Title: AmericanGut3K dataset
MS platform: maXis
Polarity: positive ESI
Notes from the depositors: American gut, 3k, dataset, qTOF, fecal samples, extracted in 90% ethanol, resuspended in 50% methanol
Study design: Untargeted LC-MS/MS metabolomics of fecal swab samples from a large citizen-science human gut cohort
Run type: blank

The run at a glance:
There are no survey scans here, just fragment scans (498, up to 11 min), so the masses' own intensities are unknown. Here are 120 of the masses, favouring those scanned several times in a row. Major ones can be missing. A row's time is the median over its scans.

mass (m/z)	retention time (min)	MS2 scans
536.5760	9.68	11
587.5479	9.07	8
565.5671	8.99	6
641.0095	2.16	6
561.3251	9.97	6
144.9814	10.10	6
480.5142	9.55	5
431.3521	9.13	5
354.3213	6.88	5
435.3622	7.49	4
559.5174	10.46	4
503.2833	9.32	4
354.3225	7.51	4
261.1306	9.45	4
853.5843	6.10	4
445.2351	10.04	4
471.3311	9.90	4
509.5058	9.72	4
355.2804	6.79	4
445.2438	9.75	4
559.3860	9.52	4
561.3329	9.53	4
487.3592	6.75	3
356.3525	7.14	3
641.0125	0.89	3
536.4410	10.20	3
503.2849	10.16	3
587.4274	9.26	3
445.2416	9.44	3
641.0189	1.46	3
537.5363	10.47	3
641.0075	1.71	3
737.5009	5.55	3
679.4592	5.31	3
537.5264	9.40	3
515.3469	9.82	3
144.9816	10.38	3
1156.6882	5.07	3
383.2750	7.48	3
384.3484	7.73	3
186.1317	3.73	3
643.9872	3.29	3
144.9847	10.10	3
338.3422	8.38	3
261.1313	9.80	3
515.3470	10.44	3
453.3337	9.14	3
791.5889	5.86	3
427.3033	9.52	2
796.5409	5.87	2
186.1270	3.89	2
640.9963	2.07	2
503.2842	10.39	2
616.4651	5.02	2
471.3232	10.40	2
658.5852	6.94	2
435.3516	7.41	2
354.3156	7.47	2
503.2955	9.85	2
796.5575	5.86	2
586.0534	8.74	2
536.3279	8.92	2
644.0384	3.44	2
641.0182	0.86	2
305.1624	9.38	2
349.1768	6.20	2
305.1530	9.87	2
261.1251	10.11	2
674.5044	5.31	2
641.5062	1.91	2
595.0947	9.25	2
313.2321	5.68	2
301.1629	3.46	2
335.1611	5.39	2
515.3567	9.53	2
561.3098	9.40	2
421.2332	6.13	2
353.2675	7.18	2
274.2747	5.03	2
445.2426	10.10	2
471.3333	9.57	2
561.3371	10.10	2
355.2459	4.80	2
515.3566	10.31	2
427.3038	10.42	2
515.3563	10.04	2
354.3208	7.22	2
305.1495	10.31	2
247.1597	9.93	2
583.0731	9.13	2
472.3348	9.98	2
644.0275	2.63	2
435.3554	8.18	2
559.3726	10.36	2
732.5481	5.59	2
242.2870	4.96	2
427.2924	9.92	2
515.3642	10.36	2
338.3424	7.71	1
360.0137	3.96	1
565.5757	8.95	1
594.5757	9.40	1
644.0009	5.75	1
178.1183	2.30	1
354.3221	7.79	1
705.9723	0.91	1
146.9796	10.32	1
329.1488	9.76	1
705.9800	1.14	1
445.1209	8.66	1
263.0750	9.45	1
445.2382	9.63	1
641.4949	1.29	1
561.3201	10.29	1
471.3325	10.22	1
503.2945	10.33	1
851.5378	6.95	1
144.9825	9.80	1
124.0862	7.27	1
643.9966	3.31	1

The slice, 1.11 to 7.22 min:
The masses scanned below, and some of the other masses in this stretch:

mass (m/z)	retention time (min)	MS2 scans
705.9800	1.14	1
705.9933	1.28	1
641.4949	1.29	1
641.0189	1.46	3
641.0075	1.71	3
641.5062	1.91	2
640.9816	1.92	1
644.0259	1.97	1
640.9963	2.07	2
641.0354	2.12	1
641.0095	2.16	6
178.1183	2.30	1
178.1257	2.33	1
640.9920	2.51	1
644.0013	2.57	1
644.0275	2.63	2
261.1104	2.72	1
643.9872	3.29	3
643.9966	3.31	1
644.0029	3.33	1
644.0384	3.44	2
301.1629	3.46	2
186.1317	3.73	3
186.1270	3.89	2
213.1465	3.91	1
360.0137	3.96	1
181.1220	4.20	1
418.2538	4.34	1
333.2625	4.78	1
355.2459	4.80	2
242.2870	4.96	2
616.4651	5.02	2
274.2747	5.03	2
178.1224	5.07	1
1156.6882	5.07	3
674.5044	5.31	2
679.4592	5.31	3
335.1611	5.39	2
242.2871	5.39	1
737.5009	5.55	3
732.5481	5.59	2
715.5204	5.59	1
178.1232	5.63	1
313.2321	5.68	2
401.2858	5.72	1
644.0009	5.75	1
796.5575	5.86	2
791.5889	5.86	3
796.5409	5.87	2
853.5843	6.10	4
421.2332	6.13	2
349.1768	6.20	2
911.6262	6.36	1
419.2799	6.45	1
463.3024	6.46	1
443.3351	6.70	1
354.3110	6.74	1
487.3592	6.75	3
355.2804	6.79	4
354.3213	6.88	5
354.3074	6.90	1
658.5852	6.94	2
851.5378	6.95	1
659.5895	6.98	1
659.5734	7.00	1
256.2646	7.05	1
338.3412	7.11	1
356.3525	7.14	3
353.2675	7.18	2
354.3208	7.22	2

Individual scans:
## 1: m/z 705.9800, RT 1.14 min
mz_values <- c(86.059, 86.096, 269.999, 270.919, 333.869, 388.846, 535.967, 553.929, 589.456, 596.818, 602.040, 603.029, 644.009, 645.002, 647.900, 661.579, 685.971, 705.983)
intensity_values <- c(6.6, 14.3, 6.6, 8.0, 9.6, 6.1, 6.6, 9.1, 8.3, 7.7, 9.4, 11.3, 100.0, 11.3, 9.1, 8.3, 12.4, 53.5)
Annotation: Formula only (level 4): C19H22FNO20S2, [M+K]+.
Fragment ions: 705.983 = C19H22FKNO20S2+ precursor; 685.971 = C19H21KNO20S2+ (loss of HF); 647.900 = C15H12FKNO20S2+ (loss of C4H10); 645.002 = C18H21FKNO19S+•; 644.009 = C19H22FKO19S+•; 603.029 = C19H20FO19S+ (loss of H2KNOS); 602.040 = C17H22FKNO19+ (loss of C2OS2); 86.096 = C5H12N+; 86.059 = C4H8NO+

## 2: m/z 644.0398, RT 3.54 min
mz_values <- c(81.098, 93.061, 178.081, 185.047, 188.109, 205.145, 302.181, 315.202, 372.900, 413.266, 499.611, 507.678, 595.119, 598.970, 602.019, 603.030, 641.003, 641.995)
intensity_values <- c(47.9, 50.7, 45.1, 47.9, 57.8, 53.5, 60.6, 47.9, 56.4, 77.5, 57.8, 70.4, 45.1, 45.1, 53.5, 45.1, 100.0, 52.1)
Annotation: No confident match or formula.

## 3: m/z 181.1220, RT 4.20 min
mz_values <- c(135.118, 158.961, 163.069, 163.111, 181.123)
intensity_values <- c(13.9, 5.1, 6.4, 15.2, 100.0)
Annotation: C11H17O2+; most likely C11H16O2 as [M+H]+. No structure assigned.
Fragment ions: 181.123 = C11H17O2+ precursor; 163.111 = C11H15O+ (loss of H2O); 135.118 = C10H15+ (loss of CH2O2)
Possible structures for C11H16O2 [M+H]+ (probability): Dihydroactinidiolide, CC1(C)CCCC2(C)OC(=O)C=C12, p=32%; 1-ethenyl-4,7,7-trimethyl-2-oxabicyclo[2.2.1]heptan-3-one, C=CC12CCC(C)(C(=O)O1)C2(C)C, p=13%; 3a,7a-dimethyl-3,5,6,7-tetrahydro-2H-indene-1,4-dione, CC12CCCC(=O)C1(C)CCC2=O, p=3%; something else, p=52%

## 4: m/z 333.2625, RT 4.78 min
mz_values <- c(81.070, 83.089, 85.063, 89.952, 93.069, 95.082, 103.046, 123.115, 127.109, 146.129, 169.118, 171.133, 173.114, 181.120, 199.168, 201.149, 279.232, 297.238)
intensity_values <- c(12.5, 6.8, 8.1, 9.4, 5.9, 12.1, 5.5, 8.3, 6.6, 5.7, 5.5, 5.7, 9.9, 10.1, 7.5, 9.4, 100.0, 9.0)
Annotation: C18H37O5+; most likely C18H36O5 as [M+H]+. No structure assigned.
Fragment ions: 279.232 = C18H31O2+ (loss of 3 H2O); 201.149 = C11H21O3+ (loss of C7H16O2); 93.069 = C7H9+; 81.070 = C6H9+

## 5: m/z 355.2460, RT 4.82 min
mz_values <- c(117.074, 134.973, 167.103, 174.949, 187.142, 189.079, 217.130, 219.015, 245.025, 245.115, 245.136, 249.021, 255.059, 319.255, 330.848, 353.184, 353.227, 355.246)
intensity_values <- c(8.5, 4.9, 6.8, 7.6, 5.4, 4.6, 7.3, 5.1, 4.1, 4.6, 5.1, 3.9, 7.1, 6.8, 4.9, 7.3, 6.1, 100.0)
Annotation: Comes out with scan 4, and together they fit one molecule, C18H36O5, as [M+H]+ there and [M+Na]+ here. The ion is then C18H36NaO5+.

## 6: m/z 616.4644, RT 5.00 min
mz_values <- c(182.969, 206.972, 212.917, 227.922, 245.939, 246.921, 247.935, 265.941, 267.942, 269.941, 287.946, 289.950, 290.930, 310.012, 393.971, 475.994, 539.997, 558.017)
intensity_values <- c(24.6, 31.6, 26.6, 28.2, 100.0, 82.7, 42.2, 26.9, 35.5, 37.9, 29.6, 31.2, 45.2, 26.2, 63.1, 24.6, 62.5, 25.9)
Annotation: Ion formula probably C30H66NO11+. A better scan would help confirm this. Some main peaks are unassigned, so the spectrum may be mixed.

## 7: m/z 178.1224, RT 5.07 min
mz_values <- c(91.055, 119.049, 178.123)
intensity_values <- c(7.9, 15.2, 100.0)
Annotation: Composition C11H16NO+; not identified further.
Fragment ions: 178.123 = C11H16NO+ precursor; 119.049 = C8H7O+ (loss of C3H9N); 91.055 = C7H7+ (loss of C4H9NO)
Possible structures for C11H16NO [M]+ (probability): trimethyl(phenacyl)azanium, C[N+](C)(C)CC(=O)c1ccccc1, p=28%; (2-formylphenyl)methyl-trimethylazanium, C[N+](C)(C)Cc1ccccc1C=O, p=18%; [(E)-2-(4-hydroxyphenyl)ethenyl]-trimethylazanium, C[N+](C)(C)C=Cc1ccc(O)cc1, p=13%; trimethyl-(4-methylbenzoyl)azanium, Cc1ccc(C(=O)[N+](C)(C)C)cc1, p=5%; something else, p=36%

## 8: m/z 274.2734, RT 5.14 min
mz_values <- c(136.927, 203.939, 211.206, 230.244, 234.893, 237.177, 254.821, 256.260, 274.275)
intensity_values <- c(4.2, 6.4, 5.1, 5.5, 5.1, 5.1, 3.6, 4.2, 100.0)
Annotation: Ion formula probably C16H36NO2+.

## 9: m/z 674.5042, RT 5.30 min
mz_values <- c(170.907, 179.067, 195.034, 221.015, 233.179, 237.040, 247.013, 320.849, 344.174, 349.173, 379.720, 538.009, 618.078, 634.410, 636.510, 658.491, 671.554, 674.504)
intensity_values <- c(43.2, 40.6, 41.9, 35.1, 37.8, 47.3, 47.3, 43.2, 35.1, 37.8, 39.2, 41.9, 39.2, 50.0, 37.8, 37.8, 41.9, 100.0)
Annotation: Composition C33H72NO12+; not identified further. A better scan would help confirm this. Some main peaks are unassigned, so the spectrum may be mixed.

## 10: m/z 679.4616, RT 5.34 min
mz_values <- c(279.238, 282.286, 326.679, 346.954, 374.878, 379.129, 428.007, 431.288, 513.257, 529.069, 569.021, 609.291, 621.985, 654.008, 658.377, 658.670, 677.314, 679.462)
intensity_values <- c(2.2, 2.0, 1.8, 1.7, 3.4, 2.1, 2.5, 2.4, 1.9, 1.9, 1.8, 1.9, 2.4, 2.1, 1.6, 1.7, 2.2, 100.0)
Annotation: Ion formula probably C33H68NaO12+. This ion alone may not settle the call.

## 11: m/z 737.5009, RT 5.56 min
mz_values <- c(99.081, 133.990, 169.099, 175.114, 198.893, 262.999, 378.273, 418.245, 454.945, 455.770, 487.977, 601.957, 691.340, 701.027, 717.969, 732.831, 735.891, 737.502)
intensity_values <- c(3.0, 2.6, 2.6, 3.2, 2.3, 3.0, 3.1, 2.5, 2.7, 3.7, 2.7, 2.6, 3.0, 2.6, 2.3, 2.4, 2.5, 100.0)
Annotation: Composition C36H74NaO13+; not identified further. This ion alone may not settle the call.

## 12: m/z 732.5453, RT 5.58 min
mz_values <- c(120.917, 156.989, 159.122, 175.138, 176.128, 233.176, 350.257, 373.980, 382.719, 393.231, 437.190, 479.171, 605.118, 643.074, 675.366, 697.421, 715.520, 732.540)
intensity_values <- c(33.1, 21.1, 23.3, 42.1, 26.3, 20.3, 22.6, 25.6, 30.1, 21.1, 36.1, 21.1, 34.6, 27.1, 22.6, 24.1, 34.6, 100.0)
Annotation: Ion formula probably C36H78NO13+. A better scan would help confirm this. Some main peaks are unassigned, so the spectrum may be mixed.

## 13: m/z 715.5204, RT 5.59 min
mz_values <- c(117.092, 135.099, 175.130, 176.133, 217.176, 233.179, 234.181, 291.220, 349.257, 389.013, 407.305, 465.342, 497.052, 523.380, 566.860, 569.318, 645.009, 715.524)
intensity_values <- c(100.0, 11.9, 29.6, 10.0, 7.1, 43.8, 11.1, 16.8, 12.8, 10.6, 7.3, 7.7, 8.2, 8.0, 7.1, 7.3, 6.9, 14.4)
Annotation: Composition C36H75O13+; not identified further.

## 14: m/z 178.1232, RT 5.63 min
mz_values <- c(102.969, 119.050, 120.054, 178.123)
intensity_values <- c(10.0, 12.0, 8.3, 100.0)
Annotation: Composition C11H16NO+; not identified further. A better scan would help confirm this.

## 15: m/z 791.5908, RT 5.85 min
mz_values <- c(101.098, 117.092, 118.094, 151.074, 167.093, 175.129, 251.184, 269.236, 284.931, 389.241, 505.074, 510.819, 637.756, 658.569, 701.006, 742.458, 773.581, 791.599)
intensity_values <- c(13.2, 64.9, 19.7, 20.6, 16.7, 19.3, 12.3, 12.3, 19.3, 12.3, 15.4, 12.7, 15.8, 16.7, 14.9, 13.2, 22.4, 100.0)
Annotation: Precursor loses H2O to 773.581.

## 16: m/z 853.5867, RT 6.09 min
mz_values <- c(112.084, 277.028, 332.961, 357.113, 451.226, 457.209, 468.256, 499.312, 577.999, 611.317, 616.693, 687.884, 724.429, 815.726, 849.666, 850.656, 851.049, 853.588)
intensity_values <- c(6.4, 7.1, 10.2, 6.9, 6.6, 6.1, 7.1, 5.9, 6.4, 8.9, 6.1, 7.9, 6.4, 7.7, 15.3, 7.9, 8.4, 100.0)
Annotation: Ion formula probably C42H86NaO15+. This ion alone may not settle the call.

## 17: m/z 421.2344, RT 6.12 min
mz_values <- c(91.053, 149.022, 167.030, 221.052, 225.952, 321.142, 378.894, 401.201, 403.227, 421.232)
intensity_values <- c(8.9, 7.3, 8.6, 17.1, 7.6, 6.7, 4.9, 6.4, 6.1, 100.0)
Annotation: Ion formula probably C18H39NaO7P+. A better scan would help confirm this.

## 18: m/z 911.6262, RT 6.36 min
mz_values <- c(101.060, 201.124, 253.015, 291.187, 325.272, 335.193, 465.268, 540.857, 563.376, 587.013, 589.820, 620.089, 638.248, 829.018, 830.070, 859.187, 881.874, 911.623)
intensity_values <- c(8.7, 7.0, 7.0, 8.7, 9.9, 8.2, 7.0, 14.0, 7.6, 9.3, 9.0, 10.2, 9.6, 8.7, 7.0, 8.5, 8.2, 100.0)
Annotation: Ion formula probably C45H92NaO16+. This ion alone may not settle the call.

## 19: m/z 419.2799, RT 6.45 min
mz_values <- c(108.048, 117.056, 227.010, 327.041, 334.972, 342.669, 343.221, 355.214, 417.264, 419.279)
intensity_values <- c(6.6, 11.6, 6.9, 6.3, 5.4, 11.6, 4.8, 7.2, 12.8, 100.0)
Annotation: Ion formula probably C25H39O5+. A better scan would help confirm this.

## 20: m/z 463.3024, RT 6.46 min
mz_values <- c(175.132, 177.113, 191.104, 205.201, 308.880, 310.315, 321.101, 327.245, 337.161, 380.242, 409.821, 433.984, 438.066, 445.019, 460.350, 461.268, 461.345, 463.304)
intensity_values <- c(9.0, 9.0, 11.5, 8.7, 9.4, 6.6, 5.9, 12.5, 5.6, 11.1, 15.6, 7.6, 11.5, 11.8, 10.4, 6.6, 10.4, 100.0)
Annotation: Composition C25H44NaO6+; not identified further. This ion alone may not settle the call.

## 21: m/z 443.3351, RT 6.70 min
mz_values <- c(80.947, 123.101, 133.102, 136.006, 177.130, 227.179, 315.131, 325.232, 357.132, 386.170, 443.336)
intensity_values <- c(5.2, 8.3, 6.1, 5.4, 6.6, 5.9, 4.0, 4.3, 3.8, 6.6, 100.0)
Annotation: Ion formula probably C23H48NaO6+. This ion alone may not settle the call.

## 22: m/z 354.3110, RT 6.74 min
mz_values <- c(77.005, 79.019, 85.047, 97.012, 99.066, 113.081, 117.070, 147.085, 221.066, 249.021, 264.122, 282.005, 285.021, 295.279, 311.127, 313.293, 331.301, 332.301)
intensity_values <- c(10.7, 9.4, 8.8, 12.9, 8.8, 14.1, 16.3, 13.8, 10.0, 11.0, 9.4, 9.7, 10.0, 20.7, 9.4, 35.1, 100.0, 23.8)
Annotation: Ion formula probably C23H41NNa+. This ion alone may not settle the call. Some main peaks are unassigned, so the spectrum may be mixed.

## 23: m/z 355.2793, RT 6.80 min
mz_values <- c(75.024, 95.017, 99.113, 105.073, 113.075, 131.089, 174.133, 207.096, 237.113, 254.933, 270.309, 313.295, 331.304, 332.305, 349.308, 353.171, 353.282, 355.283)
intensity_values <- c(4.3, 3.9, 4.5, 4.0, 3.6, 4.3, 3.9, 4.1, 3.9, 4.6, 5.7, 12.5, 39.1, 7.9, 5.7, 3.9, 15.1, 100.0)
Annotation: Not annotated.

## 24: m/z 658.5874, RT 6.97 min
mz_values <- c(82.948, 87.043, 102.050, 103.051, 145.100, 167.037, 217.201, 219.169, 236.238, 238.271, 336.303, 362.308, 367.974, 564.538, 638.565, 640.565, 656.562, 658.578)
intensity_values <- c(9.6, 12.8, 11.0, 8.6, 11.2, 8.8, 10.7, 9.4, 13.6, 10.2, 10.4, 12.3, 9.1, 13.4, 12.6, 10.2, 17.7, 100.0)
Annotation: Low-mass fragments fit 145.100 C11H13+, 87.043 C4H7O2+.

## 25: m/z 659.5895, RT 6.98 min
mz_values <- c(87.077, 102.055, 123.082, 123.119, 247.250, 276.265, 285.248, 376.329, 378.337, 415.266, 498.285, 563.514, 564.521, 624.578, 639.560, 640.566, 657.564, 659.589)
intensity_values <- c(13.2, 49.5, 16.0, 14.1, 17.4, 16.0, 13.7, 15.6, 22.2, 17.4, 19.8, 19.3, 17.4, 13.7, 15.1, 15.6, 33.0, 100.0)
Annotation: Low-mass fragments fit 102.055 C4H8NO2+.

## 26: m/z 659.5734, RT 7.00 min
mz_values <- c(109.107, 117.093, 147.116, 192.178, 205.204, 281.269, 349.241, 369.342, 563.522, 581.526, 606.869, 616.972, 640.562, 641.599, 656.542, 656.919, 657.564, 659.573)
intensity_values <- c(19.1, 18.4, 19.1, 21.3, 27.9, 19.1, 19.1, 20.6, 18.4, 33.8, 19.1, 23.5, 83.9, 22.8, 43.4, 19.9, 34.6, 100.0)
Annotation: Precursor loses C6H6 to 581.526. Low-mass fragments fit 147.116 C11H15+.

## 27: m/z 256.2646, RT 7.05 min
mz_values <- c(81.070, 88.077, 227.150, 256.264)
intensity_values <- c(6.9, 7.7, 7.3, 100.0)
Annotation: Composition C16H34NO+; not identified further. A better scan would help confirm this.

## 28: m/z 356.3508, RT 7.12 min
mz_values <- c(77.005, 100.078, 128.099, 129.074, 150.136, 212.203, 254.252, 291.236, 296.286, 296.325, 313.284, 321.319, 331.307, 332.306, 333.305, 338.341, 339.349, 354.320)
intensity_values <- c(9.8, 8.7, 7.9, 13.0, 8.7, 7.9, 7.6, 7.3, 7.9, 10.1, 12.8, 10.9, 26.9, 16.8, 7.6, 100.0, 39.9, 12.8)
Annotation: Composition C22H46NO2+; not identified further.
Fragment ions: 338.341 = C22H44NO+ (loss of H2O)

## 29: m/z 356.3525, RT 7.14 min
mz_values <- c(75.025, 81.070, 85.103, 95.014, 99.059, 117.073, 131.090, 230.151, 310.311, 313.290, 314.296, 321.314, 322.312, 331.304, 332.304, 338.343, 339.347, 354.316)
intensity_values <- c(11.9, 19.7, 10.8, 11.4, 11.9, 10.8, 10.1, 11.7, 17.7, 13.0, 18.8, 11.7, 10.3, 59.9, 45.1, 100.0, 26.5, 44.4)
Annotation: Composition C22H46NO2+; not identified further. Some main peaks are unassigned, so the spectrum may be mixed.

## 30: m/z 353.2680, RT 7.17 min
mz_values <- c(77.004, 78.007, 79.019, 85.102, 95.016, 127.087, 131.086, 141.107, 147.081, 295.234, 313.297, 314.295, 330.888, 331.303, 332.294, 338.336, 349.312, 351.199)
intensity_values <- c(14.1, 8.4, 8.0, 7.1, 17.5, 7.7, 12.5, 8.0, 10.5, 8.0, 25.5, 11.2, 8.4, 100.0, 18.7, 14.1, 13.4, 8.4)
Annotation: Low-mass fragments fit 127.087 C6H11N2O+, 85.102 C6H13+.

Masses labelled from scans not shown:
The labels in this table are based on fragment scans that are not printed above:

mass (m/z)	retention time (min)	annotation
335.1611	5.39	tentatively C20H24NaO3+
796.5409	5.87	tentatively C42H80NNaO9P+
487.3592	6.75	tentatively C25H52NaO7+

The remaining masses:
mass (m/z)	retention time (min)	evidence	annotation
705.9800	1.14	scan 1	probably C19H22FNO20S2 [M+K]+
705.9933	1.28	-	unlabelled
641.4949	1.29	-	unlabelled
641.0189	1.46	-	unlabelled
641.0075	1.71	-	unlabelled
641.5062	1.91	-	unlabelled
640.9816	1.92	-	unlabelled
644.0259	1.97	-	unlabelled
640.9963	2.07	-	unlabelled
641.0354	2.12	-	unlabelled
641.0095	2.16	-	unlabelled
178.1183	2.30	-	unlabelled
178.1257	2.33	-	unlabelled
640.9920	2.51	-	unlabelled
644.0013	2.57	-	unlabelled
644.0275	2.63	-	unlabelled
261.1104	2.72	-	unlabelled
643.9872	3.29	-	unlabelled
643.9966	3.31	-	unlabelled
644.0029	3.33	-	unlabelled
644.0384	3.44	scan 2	unlabelled
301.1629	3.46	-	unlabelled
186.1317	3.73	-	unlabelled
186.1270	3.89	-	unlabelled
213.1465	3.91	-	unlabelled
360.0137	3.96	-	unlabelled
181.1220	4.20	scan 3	probably C11H16O2 [M+H]+
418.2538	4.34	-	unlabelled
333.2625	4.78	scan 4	probably C18H36O5 [M+H]+
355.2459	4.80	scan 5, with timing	probably [M+Na]+ of the molecule that gives 333.2625 (C18H36O5)
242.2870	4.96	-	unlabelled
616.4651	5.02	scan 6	tentatively C30H66NO11+ (the spectrum may be mixed)
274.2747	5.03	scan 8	tentatively C16H36NO2+
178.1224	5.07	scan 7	C11H16NO+
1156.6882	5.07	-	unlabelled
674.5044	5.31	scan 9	probably C33H72NO12+ (the spectrum may be mixed)
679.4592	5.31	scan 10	tentatively C33H68NaO12+
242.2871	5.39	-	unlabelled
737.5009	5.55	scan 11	probably C36H74NaO13+
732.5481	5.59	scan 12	tentatively C36H78NO13+ (the spectrum may be mixed)
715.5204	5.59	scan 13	probably C36H75O13+
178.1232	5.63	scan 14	probably C11H16NO+
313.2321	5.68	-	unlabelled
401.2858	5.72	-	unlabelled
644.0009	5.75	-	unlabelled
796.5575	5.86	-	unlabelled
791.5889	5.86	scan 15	unlabelled
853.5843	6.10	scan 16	tentatively C42H86NaO15+
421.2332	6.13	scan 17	tentatively C18H39NaO7P+
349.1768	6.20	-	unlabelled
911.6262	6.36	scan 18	tentatively C45H92NaO16+
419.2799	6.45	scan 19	tentatively C25H39O5+
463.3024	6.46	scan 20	probably C25H44NaO6+
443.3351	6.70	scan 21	tentatively C23H48NaO6+
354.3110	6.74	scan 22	tentatively C23H41NNa+ (the spectrum may be mixed)
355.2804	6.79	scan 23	unlabelled
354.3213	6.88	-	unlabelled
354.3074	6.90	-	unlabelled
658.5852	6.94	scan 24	unlabelled
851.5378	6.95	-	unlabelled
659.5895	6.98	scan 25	unlabelled
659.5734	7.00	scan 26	unlabelled
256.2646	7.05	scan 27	probably C16H34NO+
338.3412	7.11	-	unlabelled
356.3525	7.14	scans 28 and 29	C22H46NO2+
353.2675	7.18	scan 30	unlabelled
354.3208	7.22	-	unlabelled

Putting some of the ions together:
- At 4.78 min, 2 masses probably come from one molecule, C18H36O5: 333.2625 [M+H]+ and 355.2459 [M+Na]+.